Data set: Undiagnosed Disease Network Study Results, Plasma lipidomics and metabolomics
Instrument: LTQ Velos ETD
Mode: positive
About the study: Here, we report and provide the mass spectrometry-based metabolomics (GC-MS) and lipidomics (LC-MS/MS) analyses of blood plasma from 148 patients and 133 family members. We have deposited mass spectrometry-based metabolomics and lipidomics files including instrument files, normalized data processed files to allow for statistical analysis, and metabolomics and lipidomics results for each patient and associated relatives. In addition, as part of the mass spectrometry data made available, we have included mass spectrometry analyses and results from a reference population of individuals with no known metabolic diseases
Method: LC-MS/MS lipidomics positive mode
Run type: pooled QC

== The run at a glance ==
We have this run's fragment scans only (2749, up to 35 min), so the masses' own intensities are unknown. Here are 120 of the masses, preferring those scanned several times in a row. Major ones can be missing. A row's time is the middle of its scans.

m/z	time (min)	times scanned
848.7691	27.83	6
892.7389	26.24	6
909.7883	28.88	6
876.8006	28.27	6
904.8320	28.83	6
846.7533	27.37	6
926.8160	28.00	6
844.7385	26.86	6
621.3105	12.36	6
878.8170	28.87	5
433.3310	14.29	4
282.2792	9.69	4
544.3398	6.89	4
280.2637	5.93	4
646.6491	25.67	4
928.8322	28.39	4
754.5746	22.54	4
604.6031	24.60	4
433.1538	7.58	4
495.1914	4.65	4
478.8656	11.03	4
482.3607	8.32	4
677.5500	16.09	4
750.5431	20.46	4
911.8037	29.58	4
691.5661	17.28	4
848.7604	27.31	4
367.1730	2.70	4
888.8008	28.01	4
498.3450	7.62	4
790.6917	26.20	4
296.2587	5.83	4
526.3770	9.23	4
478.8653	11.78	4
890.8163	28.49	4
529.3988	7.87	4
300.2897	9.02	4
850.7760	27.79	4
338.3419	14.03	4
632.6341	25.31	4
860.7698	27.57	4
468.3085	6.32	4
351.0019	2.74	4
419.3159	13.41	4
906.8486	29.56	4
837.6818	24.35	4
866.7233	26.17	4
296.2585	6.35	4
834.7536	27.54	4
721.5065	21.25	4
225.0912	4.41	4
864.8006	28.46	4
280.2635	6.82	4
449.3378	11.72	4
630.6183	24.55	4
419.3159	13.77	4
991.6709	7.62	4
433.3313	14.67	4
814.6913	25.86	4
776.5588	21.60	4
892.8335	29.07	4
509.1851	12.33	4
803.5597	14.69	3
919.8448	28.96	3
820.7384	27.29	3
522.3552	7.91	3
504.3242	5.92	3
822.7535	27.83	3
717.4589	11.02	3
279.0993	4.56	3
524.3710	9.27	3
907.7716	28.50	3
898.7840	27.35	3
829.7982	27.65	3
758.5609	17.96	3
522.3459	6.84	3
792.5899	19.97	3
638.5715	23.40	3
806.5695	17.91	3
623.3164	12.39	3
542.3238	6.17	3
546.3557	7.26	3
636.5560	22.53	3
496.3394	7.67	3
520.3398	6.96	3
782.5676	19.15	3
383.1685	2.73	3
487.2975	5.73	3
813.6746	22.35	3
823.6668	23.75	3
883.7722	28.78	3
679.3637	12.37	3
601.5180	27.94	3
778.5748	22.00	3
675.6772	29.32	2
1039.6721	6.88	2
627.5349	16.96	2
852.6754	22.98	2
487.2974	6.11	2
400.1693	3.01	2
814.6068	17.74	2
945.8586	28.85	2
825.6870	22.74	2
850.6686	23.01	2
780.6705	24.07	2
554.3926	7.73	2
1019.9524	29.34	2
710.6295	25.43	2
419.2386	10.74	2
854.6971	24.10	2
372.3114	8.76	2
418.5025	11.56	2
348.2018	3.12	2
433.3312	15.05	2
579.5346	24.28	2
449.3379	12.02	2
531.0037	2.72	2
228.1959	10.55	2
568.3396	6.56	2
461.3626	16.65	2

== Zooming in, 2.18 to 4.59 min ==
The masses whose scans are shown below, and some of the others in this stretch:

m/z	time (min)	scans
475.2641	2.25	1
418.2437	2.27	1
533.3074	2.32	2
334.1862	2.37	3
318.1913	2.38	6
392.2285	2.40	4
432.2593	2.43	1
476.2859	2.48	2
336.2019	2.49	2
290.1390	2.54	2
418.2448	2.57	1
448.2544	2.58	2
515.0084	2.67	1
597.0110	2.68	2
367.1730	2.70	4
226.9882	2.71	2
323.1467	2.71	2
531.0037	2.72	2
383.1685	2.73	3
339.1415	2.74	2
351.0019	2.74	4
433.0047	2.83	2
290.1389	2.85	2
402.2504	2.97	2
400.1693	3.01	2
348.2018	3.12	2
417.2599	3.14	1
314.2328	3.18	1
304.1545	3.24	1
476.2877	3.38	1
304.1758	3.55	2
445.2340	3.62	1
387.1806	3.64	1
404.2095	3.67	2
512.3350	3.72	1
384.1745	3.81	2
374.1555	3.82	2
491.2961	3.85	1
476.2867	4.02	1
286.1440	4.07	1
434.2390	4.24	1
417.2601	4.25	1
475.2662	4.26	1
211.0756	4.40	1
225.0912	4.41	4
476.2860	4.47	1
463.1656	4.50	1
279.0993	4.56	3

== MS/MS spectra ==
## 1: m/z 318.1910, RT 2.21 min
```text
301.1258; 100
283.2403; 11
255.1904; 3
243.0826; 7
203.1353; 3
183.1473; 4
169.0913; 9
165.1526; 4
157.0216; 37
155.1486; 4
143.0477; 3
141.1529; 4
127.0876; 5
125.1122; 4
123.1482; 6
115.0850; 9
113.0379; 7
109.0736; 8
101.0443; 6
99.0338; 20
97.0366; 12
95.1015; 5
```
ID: The ion is C15H28NO6+. A better scan would help confirm this. Much of the strong signal is not assigned to this ion.

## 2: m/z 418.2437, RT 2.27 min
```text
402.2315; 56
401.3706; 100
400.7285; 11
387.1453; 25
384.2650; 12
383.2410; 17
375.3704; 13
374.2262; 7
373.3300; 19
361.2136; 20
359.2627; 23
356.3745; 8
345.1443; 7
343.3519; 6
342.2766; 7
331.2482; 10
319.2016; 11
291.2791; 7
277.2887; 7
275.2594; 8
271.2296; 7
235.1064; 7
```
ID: Best ion formula, uncertain: C20H36NO8+. A better scan would help confirm this. Much of the strong signal is not assigned to this ion.

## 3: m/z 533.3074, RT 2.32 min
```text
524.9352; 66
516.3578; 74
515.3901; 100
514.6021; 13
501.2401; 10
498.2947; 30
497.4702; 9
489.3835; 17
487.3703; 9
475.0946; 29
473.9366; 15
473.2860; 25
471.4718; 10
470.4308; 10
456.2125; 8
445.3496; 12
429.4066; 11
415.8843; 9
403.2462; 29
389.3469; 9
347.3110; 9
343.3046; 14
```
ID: Best ion formula, uncertain: C28H46NaO8+. A better scan would help confirm this.

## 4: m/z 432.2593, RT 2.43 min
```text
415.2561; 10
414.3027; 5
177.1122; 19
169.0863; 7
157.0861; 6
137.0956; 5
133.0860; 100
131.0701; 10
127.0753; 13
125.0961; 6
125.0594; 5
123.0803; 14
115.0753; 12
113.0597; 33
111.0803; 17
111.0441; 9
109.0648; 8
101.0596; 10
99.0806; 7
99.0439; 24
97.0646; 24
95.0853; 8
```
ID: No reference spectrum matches. Tentative formulas, best first: C21H38NO8+ 0.82. Top candidate: [M+NH4]+ of C21H34O8. Under C21H38NO8+: assigned product ions: 177.1122 C8H17O4+, 169.0863 C9H13O3+, 157.0861 C8H13O3+, 137.0956 C9H13O+, 133.0860 C6H13O3+, 131.0701 C6H11O3+, 127.0753 C7H11O2+, 125.0961 C8H13O+, 125.0594 C7H9O2+, 123.0803 C8H11O+, 115.0753 C6H11O2+, 113.0597 C6H9O2+, 111.0803 C7H11O+, 111.0441 C6H7O2+, 109.0648 C7H9O+, 101.0596 C5H9O2+, 99.0806 C6H11O+, 99.0439 C5H7O2+, 97.0646 C6H9O+, 95.0853 C7H11+.

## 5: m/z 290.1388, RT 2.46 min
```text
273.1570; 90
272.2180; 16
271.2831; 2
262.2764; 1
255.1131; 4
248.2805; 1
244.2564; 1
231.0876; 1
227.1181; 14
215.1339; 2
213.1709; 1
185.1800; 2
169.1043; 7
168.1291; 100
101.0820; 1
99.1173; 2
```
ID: The ion is C16H20NO4+. A better scan would help confirm this.

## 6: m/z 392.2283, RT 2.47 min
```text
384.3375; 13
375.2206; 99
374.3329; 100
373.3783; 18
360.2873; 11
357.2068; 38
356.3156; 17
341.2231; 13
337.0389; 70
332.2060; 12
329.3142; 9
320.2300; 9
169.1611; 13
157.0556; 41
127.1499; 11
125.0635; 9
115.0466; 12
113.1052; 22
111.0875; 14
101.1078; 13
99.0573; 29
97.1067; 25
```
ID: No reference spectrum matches. No formula scored well. Small ions: 101.1078 C5H13N2+.

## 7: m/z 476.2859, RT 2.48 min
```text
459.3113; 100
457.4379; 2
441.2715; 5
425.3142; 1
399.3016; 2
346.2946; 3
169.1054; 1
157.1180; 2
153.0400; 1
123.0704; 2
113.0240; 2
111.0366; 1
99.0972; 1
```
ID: Best ion formula, uncertain: C23H42NO9+. A better scan would help confirm this. Much of the strong signal is not assigned to this ion.

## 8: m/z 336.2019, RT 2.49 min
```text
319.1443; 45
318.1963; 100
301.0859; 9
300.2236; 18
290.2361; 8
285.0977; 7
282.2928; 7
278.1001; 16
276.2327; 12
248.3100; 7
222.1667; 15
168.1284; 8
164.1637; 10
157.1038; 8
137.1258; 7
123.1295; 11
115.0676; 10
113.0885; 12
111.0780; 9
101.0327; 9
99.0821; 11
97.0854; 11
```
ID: Best ion formula, uncertain: C15H30NO7+. This ion alone may not settle the call.

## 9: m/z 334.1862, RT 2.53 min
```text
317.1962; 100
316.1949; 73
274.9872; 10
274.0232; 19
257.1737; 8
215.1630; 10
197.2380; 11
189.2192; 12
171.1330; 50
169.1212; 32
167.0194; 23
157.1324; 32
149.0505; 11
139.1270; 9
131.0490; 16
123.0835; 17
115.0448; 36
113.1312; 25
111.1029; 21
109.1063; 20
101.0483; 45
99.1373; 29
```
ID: The ion is C15H28NO7+. A better scan would help confirm this.

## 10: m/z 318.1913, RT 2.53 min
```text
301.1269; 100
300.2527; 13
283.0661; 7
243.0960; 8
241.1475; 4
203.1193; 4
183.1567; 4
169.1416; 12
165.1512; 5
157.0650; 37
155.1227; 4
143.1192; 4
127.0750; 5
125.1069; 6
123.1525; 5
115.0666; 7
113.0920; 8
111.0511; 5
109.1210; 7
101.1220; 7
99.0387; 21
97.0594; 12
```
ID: The ion is C15H28NO6+. A better scan would help confirm this. Much of the strong signal is not assigned to this ion.

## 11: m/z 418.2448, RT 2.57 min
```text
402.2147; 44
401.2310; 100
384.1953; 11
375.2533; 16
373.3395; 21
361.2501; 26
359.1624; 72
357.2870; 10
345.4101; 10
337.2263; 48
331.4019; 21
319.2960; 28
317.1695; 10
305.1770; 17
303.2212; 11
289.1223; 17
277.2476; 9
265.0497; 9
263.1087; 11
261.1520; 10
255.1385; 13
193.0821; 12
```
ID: Best ion formula, uncertain: C20H36NO8+. A better scan would help confirm this. Much of the strong signal is not assigned to this ion.

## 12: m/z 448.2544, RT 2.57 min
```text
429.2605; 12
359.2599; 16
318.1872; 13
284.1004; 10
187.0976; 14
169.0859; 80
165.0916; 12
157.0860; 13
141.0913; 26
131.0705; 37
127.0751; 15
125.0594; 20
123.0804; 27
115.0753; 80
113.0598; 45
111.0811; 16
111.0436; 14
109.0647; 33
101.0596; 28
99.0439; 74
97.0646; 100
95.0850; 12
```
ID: Best ion formula, uncertain: C21H38NO9+. Estimated probability 0.59.
Peaks:
  187.0976: C9H15O4+
  169.0859: C9H13O3+
  165.0916: C10H13O2+
  157.0860: C8H13O3+
  141.0913: C8H13O2+
  131.0705: C6H11O3+
  127.0751: C7H11O2+
  125.0594: C7H9O2+
  123.0804: C8H11O+
  115.0753: C6H11O2+
  113.0598: C6H9O2+
  111.0811: C7H11O+
  111.0436: C6H7O2+
  109.0647: C7H9O+
  101.0596: C5H9O2+
  99.0439: C5H7O2+
  97.0646: C6H9O+
  95.0850: C7H11+

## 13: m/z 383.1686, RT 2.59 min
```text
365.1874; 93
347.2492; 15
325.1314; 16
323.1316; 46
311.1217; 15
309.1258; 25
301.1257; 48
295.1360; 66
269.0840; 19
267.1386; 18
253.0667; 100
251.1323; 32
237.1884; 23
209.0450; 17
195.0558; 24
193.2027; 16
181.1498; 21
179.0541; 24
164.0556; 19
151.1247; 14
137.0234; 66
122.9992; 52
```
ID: Best ion formula, uncertain: C17H28NaO8+. A better scan would help confirm this.

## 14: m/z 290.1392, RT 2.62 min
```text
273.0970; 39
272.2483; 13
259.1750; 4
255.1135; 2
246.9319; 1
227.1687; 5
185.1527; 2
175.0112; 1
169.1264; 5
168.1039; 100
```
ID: The ion is C16H20NO4+. A better scan would help confirm this.

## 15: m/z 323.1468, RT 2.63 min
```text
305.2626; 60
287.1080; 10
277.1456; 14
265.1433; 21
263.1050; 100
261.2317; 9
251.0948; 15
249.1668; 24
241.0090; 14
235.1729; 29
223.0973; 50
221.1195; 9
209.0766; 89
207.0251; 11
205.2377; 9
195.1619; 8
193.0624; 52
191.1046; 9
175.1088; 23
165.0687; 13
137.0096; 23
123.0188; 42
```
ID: Best ion formula, uncertain: C15H24NaO6+. A better scan would help confirm this.

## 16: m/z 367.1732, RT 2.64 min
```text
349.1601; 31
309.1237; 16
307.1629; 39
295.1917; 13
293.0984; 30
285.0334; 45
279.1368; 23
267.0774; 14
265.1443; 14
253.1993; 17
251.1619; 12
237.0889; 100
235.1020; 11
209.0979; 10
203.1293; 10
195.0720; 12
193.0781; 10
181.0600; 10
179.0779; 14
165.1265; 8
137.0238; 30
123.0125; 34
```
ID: Best ion formula, uncertain: C17H28NaO7+. A better scan would help confirm this.

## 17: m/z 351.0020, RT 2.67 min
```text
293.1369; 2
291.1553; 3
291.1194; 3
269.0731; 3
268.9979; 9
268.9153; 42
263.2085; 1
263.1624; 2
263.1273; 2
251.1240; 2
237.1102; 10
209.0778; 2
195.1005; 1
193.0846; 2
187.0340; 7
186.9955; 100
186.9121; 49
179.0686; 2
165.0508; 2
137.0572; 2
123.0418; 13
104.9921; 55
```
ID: Likely salt cluster ion: C8H12O8Na5+. A better scan would help confirm this. Estimated probability 0.85.

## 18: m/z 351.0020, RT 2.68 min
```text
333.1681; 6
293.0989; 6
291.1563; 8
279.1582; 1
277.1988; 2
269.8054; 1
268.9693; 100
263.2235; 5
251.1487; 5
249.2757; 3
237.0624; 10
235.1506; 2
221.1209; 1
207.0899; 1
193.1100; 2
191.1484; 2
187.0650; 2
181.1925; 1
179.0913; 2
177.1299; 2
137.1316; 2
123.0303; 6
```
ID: Likely salt cluster ion: C8H12O8Na5+. A better scan would help confirm this. Estimated probability 0.85.

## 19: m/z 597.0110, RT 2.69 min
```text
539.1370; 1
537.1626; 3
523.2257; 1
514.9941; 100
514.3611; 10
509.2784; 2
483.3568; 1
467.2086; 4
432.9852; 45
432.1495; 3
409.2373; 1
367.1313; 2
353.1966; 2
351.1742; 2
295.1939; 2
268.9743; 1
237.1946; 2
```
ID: Likely salt cluster ion: C14H21O14Na8+. A better scan would help confirm this. Estimated probability 0.92.

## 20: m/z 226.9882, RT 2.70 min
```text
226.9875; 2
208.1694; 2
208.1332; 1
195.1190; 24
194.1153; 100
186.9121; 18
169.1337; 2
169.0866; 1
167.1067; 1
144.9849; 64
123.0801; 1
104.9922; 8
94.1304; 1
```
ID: Likely salt cluster ion: C4H7O5Na4+. A better scan would help confirm this. Estimated probability 0.95.

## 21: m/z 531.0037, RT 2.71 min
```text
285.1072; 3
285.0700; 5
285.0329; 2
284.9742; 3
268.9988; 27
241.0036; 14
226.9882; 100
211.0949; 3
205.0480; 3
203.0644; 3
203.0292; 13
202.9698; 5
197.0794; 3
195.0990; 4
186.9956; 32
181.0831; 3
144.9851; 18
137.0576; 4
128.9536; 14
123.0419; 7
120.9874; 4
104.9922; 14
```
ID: Likely inorganic or metal-containing ion. A better scan would help confirm this. Estimated probability 0.73.

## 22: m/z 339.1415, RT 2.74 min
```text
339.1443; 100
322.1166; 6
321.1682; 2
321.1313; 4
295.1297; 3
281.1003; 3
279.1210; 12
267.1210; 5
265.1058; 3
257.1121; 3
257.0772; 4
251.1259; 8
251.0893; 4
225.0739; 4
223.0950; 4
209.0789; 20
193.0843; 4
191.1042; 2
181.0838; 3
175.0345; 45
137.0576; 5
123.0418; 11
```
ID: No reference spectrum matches. No formula scored well. Mass differences fit C2H4O2 to 279.1210.

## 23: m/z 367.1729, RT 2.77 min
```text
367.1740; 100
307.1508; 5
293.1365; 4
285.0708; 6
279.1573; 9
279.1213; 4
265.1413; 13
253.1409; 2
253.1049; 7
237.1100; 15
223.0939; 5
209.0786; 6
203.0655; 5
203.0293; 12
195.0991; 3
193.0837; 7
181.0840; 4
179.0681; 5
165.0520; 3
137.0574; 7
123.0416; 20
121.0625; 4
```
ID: Ion C17H28NaO7+, likely [M+Na]+ of C17H28O7; structure open. Estimated probability 0.85.
Peaks:
  367.1740: C17H28NaO7+ (precursor)
  307.1508: C15H24NaO5+ (loss of C2H4O2)
  293.1365: C14H22NaO5+ (loss of C3H6O2)
  279.1573: C14H24NaO4+ (loss of C3H4O3)
  279.1213: C13H20NaO5+ (loss of C4H8O2)
  265.1413: C13H22NaO4+
  253.1409: C12H22NaO4+
  253.1049: C11H18NaO5+
  237.1100: C11H18NaO4+
  223.0939: C10H16NaO4+
  209.0786: C9H14NaO4+
  195.0991: C9H16NaO3+
  193.0837: C9H14NaO3+
  181.0840: C8H14NaO3+
  179.0681: C8H12NaO3+
  165.0520: C7H10NaO3+
  137.0574: C6H10NaO2+
  123.0416: C5H8NaO2+
  121.0625: C6H10NaO+

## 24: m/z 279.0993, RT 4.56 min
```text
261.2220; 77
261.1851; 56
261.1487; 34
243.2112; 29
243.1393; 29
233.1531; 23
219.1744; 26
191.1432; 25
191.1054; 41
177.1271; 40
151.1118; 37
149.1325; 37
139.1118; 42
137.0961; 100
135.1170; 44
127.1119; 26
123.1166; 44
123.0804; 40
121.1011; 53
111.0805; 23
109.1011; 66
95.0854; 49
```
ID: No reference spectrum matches. No formula scored well. Small ions: 151.1118 C10H15O+, 139.1118 C9H15O+, 137.0961 C9H13O+, 135.1170 C10H15+, 127.1119 C8H15O+, 123.1166 C9H15+, 123.0804 C8H11O+, 121.1011 C9H13+, 111.0805 C7H11O+, 109.1011 C8H13+, 95.0854 C7H11+.

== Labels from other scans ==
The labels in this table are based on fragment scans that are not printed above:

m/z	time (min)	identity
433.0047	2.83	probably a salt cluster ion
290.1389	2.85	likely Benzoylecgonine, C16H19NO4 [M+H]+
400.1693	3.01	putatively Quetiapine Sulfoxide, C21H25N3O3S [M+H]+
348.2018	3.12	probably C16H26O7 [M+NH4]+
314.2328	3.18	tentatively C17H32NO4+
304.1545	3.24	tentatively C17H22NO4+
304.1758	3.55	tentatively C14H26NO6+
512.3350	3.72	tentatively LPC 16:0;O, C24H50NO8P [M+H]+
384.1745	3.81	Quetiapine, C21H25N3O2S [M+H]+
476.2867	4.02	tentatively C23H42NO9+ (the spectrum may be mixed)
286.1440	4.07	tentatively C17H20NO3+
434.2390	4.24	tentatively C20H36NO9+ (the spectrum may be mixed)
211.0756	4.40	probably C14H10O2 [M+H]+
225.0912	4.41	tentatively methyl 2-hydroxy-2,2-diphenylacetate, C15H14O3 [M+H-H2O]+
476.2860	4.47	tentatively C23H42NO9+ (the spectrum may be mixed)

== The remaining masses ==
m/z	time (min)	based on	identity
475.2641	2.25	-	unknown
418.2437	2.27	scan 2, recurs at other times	tentatively C20H36NO8+ (the spectrum may be mixed) (perhaps background, or a peak's tail)
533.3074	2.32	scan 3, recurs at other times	tentatively C28H46NaO8+ (perhaps background, or a peak's tail)
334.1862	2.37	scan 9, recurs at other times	probably C15H28NO7+ (perhaps background, or a peak's tail)
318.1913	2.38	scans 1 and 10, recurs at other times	probably C15H28NO6+ (the spectrum may be mixed) (perhaps background, or a peak's tail)
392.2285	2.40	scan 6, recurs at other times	unknown (perhaps background, or a peak's tail)
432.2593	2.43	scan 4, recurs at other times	unknown (perhaps background, or a peak's tail)
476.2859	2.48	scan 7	tentatively C23H42NO9+ (the spectrum may be mixed)
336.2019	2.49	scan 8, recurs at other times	tentatively C15H30NO7+ (perhaps background, or a peak's tail)
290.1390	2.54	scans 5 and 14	probably C16H20NO4+
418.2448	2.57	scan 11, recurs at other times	tentatively C20H36NO8+ (the spectrum may be mixed) (perhaps background, or a peak's tail)
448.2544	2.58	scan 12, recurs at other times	tentatively C21H38NO9+ (perhaps background, or a peak's tail)
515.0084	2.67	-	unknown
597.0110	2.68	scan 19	probably a salt cluster ion
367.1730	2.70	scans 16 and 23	probably C17H28O7 [M+Na]+
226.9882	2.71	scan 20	probably a salt cluster ion
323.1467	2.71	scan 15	tentatively C15H24NaO6+
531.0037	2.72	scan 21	probably an inorganic or metal-containing ion
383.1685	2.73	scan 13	tentatively C17H28NaO8+
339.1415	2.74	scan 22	unknown
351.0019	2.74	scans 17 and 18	probably a salt cluster ion
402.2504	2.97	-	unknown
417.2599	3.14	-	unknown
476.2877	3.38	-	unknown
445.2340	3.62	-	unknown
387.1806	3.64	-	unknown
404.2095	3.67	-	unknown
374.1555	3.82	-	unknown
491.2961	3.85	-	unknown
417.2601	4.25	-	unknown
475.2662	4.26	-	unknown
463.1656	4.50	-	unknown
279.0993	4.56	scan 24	unknown